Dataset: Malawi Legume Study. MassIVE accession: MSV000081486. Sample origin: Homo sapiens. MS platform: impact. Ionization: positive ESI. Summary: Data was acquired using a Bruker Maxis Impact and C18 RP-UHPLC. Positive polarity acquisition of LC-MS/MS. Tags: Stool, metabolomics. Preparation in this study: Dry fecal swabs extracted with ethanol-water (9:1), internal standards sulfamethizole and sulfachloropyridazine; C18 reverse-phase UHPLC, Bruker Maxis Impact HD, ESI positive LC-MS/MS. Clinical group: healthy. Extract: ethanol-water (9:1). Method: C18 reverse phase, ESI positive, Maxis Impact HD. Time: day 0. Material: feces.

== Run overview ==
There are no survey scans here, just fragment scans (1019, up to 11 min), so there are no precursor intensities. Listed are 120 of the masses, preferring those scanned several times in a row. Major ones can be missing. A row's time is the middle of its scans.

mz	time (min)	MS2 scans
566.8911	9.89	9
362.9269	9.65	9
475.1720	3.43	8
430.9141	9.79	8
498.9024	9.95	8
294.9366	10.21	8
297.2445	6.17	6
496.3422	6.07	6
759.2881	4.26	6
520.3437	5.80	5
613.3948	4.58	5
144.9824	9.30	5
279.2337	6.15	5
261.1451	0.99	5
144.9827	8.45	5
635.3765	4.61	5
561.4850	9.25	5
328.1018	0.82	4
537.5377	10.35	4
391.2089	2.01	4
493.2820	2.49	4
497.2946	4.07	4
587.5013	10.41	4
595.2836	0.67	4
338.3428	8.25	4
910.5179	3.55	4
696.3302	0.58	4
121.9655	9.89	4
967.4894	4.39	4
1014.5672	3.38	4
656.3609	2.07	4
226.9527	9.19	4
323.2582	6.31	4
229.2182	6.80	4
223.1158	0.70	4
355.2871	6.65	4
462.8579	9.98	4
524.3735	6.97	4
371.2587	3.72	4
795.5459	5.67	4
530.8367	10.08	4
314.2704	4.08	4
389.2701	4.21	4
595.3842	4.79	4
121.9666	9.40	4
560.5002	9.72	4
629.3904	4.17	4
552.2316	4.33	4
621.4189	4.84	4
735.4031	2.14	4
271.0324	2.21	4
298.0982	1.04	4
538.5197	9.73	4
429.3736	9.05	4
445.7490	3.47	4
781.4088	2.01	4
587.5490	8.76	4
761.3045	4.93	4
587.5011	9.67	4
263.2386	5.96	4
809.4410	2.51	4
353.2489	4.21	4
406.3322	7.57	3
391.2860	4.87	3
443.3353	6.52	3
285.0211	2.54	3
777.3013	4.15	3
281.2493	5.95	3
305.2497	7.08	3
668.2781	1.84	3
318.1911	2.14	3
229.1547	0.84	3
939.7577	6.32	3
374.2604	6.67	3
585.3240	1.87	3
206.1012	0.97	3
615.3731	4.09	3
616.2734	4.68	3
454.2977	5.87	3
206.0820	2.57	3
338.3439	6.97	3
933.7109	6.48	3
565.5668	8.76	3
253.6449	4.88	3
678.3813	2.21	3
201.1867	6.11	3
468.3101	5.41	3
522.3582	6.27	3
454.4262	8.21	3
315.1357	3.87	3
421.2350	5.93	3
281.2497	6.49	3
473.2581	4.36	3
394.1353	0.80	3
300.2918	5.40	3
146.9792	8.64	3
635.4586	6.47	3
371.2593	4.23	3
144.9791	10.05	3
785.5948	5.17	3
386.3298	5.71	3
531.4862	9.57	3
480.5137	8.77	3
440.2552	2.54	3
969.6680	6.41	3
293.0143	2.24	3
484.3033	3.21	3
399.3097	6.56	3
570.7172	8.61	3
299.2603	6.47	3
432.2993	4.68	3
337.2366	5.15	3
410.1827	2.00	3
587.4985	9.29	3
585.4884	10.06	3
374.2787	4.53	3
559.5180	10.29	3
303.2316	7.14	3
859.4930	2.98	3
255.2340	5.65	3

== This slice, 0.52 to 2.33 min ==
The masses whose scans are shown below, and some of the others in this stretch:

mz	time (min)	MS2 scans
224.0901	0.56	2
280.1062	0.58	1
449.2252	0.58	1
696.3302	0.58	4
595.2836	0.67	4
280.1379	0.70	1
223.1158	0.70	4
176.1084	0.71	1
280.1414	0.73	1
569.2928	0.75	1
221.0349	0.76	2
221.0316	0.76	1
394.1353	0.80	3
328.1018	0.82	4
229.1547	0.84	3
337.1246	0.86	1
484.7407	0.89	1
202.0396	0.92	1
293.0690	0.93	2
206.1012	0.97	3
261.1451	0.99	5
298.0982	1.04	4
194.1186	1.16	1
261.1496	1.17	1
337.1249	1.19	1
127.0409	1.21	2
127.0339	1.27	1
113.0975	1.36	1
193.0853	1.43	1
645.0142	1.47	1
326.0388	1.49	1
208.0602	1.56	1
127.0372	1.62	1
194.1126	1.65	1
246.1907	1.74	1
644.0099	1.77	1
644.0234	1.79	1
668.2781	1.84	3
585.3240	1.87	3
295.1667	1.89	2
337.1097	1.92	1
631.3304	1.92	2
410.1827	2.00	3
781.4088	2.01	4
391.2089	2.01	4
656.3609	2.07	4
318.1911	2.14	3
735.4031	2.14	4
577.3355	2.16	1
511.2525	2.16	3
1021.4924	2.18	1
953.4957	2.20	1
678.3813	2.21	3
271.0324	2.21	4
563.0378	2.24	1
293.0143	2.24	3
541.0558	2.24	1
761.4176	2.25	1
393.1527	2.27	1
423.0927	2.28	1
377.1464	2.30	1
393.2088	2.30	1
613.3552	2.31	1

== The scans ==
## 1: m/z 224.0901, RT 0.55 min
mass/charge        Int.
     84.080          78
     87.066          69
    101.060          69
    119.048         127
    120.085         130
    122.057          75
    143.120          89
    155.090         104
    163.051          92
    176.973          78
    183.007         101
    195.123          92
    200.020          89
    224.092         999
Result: Ion formula C9H15NNaO4+; adduct and structure open. This ion alone may not settle the call.

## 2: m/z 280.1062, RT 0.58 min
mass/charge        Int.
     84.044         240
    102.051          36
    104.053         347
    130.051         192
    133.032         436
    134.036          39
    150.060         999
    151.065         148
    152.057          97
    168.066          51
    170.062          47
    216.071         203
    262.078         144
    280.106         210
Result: Tentative formulas, best first: C11H22NO3S2+, score 0.11. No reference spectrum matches.

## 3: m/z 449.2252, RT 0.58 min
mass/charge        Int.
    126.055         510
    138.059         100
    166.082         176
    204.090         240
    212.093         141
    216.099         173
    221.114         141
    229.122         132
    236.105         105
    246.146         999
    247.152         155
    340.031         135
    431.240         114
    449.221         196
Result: Best ion formula, uncertain: C18H33N4O9+. A better scan would help confirm this. Confidence 0.79.
Assigned peaks:
  126.055 C6H8NO2+
  166.082 C4H12N3O4+
  212.093 C10H14NO4+
  216.099 C8H14N3O4+
  221.114 C8H17N2O5+
  229.122 C15H17O2+
  246.146 C10H20N3O4+
  449.221 C18H33N4O9+ precursor

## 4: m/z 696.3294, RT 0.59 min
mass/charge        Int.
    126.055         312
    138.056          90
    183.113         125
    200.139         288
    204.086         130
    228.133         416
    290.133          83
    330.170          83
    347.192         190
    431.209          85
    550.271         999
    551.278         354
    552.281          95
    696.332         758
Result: C28H50N5O15+; most likely C28H49N5O15 as [M+H]+. No structure assigned. Confidence 0.76.
Assigned peaks:
  126.055 C6H8NO2+
  138.056 C7H8NO2+
  183.113 C9H15N2O2+
  200.139 C9H18N3O2+
  204.086 C8H14NO5+
  347.192 C14H27N4O6+
Chance of each structure for C28H49N5O15 [M+H]+:
  CC(=O)NC1C(NC(=O)CC(N)C(=O)NC(CC(C)C)C(=O)NC(C(=O)O)C(C)OC2OC(C)C(O)C(O)C2O)OC(CO)C(O)C1O (in silico) (0.12)
  none of these (0.88)

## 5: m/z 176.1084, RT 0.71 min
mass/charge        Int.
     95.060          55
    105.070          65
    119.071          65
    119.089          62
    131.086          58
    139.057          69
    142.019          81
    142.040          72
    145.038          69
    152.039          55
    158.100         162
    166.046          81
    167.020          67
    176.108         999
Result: Ion formula C11H14NO+; adduct and structure open. A better scan would help confirm this.

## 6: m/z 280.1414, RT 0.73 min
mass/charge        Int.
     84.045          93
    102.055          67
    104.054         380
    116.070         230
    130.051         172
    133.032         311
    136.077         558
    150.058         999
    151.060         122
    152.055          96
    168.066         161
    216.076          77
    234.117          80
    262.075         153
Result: Small ions: 116.070 C5H10NO2+, 102.055 C4H8NO2+, 84.045 C4H6NO+. Tentative formulas, best first: C12H26NO2S2+, score 0.16. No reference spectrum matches.

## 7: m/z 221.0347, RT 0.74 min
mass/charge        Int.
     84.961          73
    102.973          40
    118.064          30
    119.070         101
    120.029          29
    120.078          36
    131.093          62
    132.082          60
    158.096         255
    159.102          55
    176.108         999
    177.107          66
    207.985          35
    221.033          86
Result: Formula: undetermined. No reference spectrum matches.

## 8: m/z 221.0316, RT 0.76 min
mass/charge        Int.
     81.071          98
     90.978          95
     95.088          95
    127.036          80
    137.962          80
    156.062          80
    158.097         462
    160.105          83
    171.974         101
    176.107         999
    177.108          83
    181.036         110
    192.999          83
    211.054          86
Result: Formula: undetermined. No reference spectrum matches.

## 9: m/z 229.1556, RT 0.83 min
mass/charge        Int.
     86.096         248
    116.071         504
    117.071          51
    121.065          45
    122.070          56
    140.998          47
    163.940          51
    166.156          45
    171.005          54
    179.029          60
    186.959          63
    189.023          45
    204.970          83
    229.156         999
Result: C11H21N2O3+; most likely C11H20N2O3 as [M+H]+. No structure assigned. Confidence 0.75. Likely class: Carboxylic acids and derivatives.
Assigned peaks:
  86.096 C5H12N+
  116.071 C5H10NO2+
  121.065 C8H9O+
  229.156 C11H21N2O3+ precursor
Chance of each structure for C11H20N2O3 [M+H]+:
  H-Ile-Pro-OH, CCC(C)C(N)C(=O)N1CCCC1C(=O)O (0.11)
  Leucylproline, CC(C)CC(N)C(=O)N1CCCC1C(=O)O (0.07)
  none of these (0.82)

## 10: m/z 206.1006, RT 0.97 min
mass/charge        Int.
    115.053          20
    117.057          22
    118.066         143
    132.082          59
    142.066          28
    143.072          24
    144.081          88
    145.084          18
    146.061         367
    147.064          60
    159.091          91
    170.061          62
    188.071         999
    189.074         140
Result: Small ions: 132.082 C9H10N+, 118.066 C8H8N+. Formula: undetermined. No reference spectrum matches.

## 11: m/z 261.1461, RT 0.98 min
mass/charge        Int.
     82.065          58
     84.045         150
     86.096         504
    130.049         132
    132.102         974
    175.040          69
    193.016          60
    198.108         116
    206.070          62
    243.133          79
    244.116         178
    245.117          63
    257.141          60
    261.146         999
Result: [M+H]+ of C11H20N2O5; a weak lead is gamma-Glutamylleucine, CC(C)CC(NC(=O)CCC(N)C(=O)O)C(=O)O or something close to it. Confidence 0.58. Likely class: Carboxylic acids and derivatives.
Assigned peaks:
  82.065 C5H8N+
  84.045 C4H6NO+
  86.096 C5H12N+
  130.049 C5H8NO3+
  132.102 C6H14NO2+
  243.133 C11H19N2O4+
  244.116 C11H18NO5+
  261.146 C11H21N2O5+ precursor
Chance of each structure for C11H20N2O5 [M+H]+:
  gamma-Glutamylleucine, CC(C)CC(NC(=O)CCC(N)C(=O)O)C(=O)O (0.45)
  gamma-Glu-Ile, CCC(C)C(NC(=O)CCC(N)C(=O)O)C(=O)O (0.21)
  2-[[(4S)-4-amino-4-carboxybutanoyl]amino]hexanoic acid, CCCCC(NC(=O)CCC(N)C(=O)O)C(=O)O (0.07)
  none of these (0.27)

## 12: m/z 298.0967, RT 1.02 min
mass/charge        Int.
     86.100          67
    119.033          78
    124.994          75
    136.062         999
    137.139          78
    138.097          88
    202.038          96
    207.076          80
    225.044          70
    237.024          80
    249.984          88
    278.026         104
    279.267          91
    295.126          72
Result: Tentatively 5'-methylthioadenosine, CSCC1OC(n2cnc3c(N)ncnc32)C(O)C1O (C11H15N5O3S, [M+H]+). A better scan would help confirm this. Confidence 0.52.
Assigned peaks:
  136.062 C5H6N5+
  225.044 C8H9N4O2S+
Chance of each structure for C11H15N5O3S [M+H]+:
  5'-methylthioadenosine, CSCC1OC(n2cnc3c(N)ncnc32)C(O)C1O (0.52)
  CSC1C(O)C(CO)OC1n1cnc2c(N)ncnc21 (0.05)
  none of these (0.43)

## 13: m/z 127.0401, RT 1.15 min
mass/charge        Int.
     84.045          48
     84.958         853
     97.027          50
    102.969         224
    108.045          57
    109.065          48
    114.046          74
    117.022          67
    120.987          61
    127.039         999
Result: Reads as inorganic or metal-containing ion. Confidence 0.80.

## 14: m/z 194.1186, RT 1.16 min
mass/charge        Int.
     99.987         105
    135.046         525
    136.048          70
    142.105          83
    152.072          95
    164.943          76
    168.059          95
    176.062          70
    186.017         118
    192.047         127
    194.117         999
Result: C11H16NO2+; most likely C11H15NO2 as [M+H]+. No structure assigned.

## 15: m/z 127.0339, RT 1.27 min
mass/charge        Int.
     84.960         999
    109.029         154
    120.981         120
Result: Reads as inorganic or metal-containing ion. Confidence 0.80.

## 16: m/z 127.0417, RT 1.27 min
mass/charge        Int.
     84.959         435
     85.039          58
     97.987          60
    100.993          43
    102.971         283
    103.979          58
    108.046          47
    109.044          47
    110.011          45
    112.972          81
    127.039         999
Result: Reads as inorganic or metal-containing ion. A better scan would help confirm this. Confidence 0.61.

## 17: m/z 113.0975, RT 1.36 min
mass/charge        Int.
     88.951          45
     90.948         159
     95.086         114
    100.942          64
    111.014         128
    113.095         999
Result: Best ion formula, uncertain: C7H13O+. A better scan would help confirm this.

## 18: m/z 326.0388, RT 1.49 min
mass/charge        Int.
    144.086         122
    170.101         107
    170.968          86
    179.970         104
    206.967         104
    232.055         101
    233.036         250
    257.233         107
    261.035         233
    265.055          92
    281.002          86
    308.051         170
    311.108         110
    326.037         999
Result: Best ion formula, uncertain: C11H12N5O3S2+. A better scan would help confirm this.

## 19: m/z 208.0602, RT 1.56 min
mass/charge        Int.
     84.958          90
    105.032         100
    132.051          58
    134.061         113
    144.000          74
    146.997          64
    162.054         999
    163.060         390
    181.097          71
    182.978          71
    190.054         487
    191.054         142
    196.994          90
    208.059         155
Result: Ion formula C10H10NO4+; adduct and structure open. A better scan would help confirm this.

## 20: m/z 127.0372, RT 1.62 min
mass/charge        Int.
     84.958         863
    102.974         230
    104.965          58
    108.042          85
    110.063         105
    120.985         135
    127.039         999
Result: Reads as inorganic or metal-containing ion. Confidence 0.80.

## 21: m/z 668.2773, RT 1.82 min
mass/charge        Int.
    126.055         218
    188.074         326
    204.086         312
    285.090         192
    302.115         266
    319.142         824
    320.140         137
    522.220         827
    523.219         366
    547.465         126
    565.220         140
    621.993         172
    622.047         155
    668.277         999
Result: Losses from the precursor: C6H10O4 to 522.220. Tentative formulas, best first: C39H43NO7P+, score 0.13. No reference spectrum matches.

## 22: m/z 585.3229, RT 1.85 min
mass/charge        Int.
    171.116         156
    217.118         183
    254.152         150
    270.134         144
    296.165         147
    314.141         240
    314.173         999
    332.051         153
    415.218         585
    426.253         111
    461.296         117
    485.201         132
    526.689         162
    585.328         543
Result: C26H45N6O9+; most likely C26H44N6O9 as [M+H]+. No structure assigned. Confidence 0.91. Likely class: Polypeptides. A better scan would help confirm this.
Assigned peaks:
  171.116 C13H15+
  217.118 C9H17N2O4+
  296.165 C19H22NO2+
  332.051 C9H10N5O9+
  485.201 C19H29N6O9+
  585.328 C26H45N6O9+ precursor
Chance of each structure for C26H44N6O9 [M+H]+:
  CC(N)C(=O)NC(C(=O)NC(C(=O)N1CCCC1C(=O)N1CCCC1C(=O)NC(C(=O)O)C(C)O)C(C)O)C(C)C (in silico) (0.14)
  none of these (0.86)

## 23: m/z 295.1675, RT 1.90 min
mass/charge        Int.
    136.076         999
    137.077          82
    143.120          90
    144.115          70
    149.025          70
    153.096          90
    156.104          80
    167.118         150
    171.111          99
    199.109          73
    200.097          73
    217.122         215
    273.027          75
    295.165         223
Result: [M+H]+ of C15H22N2O4; a weak lead is H-Tyr-Leu-OH, CC(C)CC(NC(=O)C(N)Cc1ccc(O)cc1)C(=O)O or something close to it. Confidence 0.56. Likely class: Carboxylic acids and derivatives.
Assigned peaks:
  136.076 C8H10NO+
  149.025 C8H5O3+
  156.104 C8H14NO2+
  167.118 C9H15N2O+
  199.109 C9H15N2O3+
  217.122 C14H17O2+
  295.165 C15H23N2O4+ precursor

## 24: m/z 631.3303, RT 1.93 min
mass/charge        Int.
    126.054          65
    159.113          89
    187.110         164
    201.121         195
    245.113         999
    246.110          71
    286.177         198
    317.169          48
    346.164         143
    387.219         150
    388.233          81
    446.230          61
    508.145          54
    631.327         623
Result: C27H47N6O11+; most likely C27H46N6O11 as [M+H]+. No structure assigned. A better scan would help confirm this. Confidence 0.80.
Assigned peaks:
  126.054 C6H8NO2+
  159.113 C7H15N2O2+
  187.110 C8H15N2O3+
  246.110 C9H16N3O5+
  286.177 C13H24N3O4+
  631.327 C27H47N6O11+ precursor

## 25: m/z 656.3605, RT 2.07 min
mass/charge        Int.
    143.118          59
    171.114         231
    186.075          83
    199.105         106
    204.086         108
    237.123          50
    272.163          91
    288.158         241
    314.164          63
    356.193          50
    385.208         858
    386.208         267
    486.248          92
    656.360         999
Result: C29H50N7O10+; most likely C29H49N7O10 as [M+H]+. No structure assigned. A better scan would help confirm this. Confidence 0.84.
Assigned peaks:
  143.118 C7H15N2O+
  171.114 C8H15N2O2+
  199.105 C4H15N4O5+
  656.360 C29H50N7O10+ precursor
Chance of each structure for C29H49N7O10 [M+H]+:
  CC(N)C(=O)NC(C(=O)NC(C(=O)N1CCCC1C(=O)N1CCCC1C(=O)NC(C(=O)NC(C)C(=O)O)C(C)O)C(C)O)C(C)C (in silico) (0.12)
  none of these (0.88)

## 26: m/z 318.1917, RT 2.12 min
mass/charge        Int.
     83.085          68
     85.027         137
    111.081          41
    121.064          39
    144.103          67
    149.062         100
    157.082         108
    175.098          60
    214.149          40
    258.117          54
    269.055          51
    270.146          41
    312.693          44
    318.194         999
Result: Ion formula C15H28NO6+; adduct and structure open. A better scan would help confirm this.

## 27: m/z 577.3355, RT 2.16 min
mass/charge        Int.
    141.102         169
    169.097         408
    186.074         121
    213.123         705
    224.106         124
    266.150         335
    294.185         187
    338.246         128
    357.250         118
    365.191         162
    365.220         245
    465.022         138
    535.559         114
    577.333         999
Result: C28H45N6O7+; most likely C28H44N6O7 as [M+H]+. No structure assigned. Confidence 0.90. Likely class: Polypeptides. A better scan would help confirm this.
Assigned peaks:
  141.102 C7H13N2O+
  169.097 C8H13N2O2+
  186.074 C3H12N3O6+
  213.123 C10H17N2O3+
  266.150 C13H20N3O3+
  577.333 C28H45N6O7+ precursor
Chance of each structure for C28H44N6O7 [M+H]+:
  CC(N)C(=O)N1CCCC1C(=O)N1CCCC1C(=O)NC(C(=O)N1CCCC1C(=O)N1CCCC1C(=O)O)C(C)C (in silico) (0.17)
  none of these (0.83)

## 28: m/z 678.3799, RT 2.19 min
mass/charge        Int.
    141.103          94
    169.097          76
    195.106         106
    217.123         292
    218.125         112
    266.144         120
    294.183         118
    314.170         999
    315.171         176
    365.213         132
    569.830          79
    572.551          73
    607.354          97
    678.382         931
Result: C32H52N7O9+; most likely C32H51N7O9 as [M+H]+. No structure assigned. A better scan would help confirm this. Confidence 0.92.
Assigned peaks:
  141.103 C7H13N2O+
  169.097 C8H13N2O2+
  217.123 C14H17O2+
  266.144 C8H20N5O5+
  294.183 C15H24N3O3+
  678.382 C32H52N7O9+ precursor
Chance of each structure for C32H51N7O9 [M+H]+:
  CC(N)C(=O)N1CCCC1C(=O)N1CCCC1C(=O)NC(C(=O)N1CCCC1C(=O)N1CCCC1C(=O)NC(C(=O)O)C(C)O)C(C)C (in silico) (0.18)
  none of these (0.82)

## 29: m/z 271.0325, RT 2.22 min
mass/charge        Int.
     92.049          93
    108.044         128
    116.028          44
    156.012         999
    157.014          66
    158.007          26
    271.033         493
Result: C9H10N4O2S2, seen as [M+H]+. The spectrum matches sulfamethizole, Nc1ccc(S(=O)(=O)Nc2nnc(C)s2)cc1 (MSI level 2). Isomers are not excluded.
Assigned peaks:
  92.049 C6H6N+ (*c1ccc(N)cc1)
  108.044 C6H6NO+
  116.028 C3H6N3S+
  156.012 C6H6NO2S+ (*S(=O)(=O)c1ccc(N)cc1)
  271.033 C9H11N4O2S2+ precursor

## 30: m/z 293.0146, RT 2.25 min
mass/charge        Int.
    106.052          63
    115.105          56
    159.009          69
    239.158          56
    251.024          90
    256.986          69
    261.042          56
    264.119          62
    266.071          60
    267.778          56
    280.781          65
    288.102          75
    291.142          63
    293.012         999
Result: Comes out with scan 29, and together they fit one molecule, C9H10N4O2S2, as [M+H]+ there and [M+Na]+ here. So this ion is probably C9H10N4NaO2S2+.

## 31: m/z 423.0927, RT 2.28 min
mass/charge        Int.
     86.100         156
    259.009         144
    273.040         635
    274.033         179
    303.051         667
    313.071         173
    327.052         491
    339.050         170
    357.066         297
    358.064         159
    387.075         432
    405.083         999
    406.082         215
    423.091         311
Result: Tentatively Mangiferin, O=c1c2cc(O)c(O)cc2oc2cc(O)c(C3OC(CO)C(O)C(O)C3O)c(O)c12 (C19H18O11, [M+H]+). Confidence 0.56. Likely class: Benzopyrans.
Assigned peaks:
  259.009 C9H7O9+
  273.040 C14H9O6+
  303.051 C15H11O7+
  313.071 C17H13O6+
  327.052 C17H11O7+
  339.050 C18H11O7+
  387.075 C19H15O9+
  405.083 C19H17O10+
  423.091 C19H19O11+ precursor
Chance of each structure for C19H18O11 [M+H]+:
  Mangiferin, O=c1c2cc(O)c(O)cc2oc2cc(O)c(C3OC(CO)C(O)C(O)C3O)c(O)c12 (0.56)
  Isomangiferin, O=c1c2cc(O)c(O)cc2oc2c(C3OC(CO)C(O)C(O)C3O)c(O)cc(O)c12 (0.13)
  O=c1c2cc(O)c(C3OC(CO)C(O)C(O)C3O)c(O)c2oc2c(O)ccc(O)c12 (0.05)
  O=c1c2c(O)c(C3OC(CO)C(O)C(O)C3O)c(O)cc2oc2c(O)ccc(O)c12 (0.05)
  none of these (0.21)

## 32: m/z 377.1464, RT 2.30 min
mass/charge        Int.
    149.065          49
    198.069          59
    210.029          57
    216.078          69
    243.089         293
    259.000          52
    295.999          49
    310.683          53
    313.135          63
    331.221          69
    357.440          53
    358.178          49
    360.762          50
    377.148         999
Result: Tentatively Riboflavin, Cc1cc2nc3c(=O)[nH]c(=O)nc-3n(CC(O)C(O)C(O)CO)c2cc1C (C17H20N4O6, [M+H]+).

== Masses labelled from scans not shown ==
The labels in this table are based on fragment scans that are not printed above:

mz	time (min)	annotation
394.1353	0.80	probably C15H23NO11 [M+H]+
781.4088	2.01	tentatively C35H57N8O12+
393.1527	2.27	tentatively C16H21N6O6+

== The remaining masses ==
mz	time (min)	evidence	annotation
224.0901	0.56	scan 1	probably C9H15NNaO4+
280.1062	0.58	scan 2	no label
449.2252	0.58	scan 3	tentatively C18H33N4O9+
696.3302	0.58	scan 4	probably C28H49N5O15 [M+H]+
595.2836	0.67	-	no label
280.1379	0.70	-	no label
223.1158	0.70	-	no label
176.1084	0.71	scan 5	probably C11H14NO+
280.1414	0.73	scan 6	no label
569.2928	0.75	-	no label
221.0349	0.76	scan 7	no label
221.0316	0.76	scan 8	no label
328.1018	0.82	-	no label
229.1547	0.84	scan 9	probably C11H20N2O3 [M+H]+
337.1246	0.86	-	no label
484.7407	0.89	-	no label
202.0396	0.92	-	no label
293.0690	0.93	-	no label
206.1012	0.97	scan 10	no label
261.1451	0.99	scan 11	tentatively gamma-Glutamylleucine or an isomer, C11H20N2O5 [M+H]+
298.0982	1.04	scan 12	tentatively 5'-methylthioadenosine, C11H15N5O3S [M+H]+
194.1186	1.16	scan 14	probably C11H15NO2 [M+H]+
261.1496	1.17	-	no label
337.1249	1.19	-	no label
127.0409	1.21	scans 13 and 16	probably an inorganic or metal-containing ion
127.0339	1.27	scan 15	probably an inorganic or metal-containing ion
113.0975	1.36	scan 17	tentatively C7H13O+
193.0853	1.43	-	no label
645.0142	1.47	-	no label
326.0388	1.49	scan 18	tentatively C11H12N5O3S2+
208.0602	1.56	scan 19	probably C10H10NO4+
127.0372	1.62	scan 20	probably an inorganic or metal-containing ion
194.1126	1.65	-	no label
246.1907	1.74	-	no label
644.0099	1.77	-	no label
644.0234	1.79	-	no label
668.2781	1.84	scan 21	no label
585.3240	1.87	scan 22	probably C26H44N6O9 [M+H]+
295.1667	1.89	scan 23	tentatively H-Tyr-Leu-OH or an isomer, C15H22N2O4 [M+H]+
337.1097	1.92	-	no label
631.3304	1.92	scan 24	probably C27H46N6O11 [M+H]+
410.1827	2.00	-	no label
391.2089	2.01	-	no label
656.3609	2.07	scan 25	probably C29H49N7O10 [M+H]+
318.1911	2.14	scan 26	probably C15H28NO6+
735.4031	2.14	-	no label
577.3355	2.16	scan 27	probably C28H44N6O7 [M+H]+
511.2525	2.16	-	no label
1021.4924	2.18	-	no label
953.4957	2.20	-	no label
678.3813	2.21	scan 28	probably C32H51N7O9 [M+H]+
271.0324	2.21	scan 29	putatively sulfamethizole, C9H10N4O2S2 [M+H]+, often an added standard
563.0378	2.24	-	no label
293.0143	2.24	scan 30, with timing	probably [M+Na]+ of the molecule that gives 271.0324 (putatively sulfamethizole), often an added standard
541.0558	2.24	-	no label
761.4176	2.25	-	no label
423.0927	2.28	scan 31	tentatively Mangiferin, C19H18O11 [M+H]+
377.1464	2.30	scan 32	tentatively Riboflavin, C17H20N4O6 [M+H]+
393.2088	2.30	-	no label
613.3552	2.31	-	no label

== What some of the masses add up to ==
- At 2.21 min, 2 masses probably come from one molecule, putatively sulfamethizole (C9H10N4O2S2), often an added standard: 271.0324 [M+H]+ and 293.0143 [M+Na]+.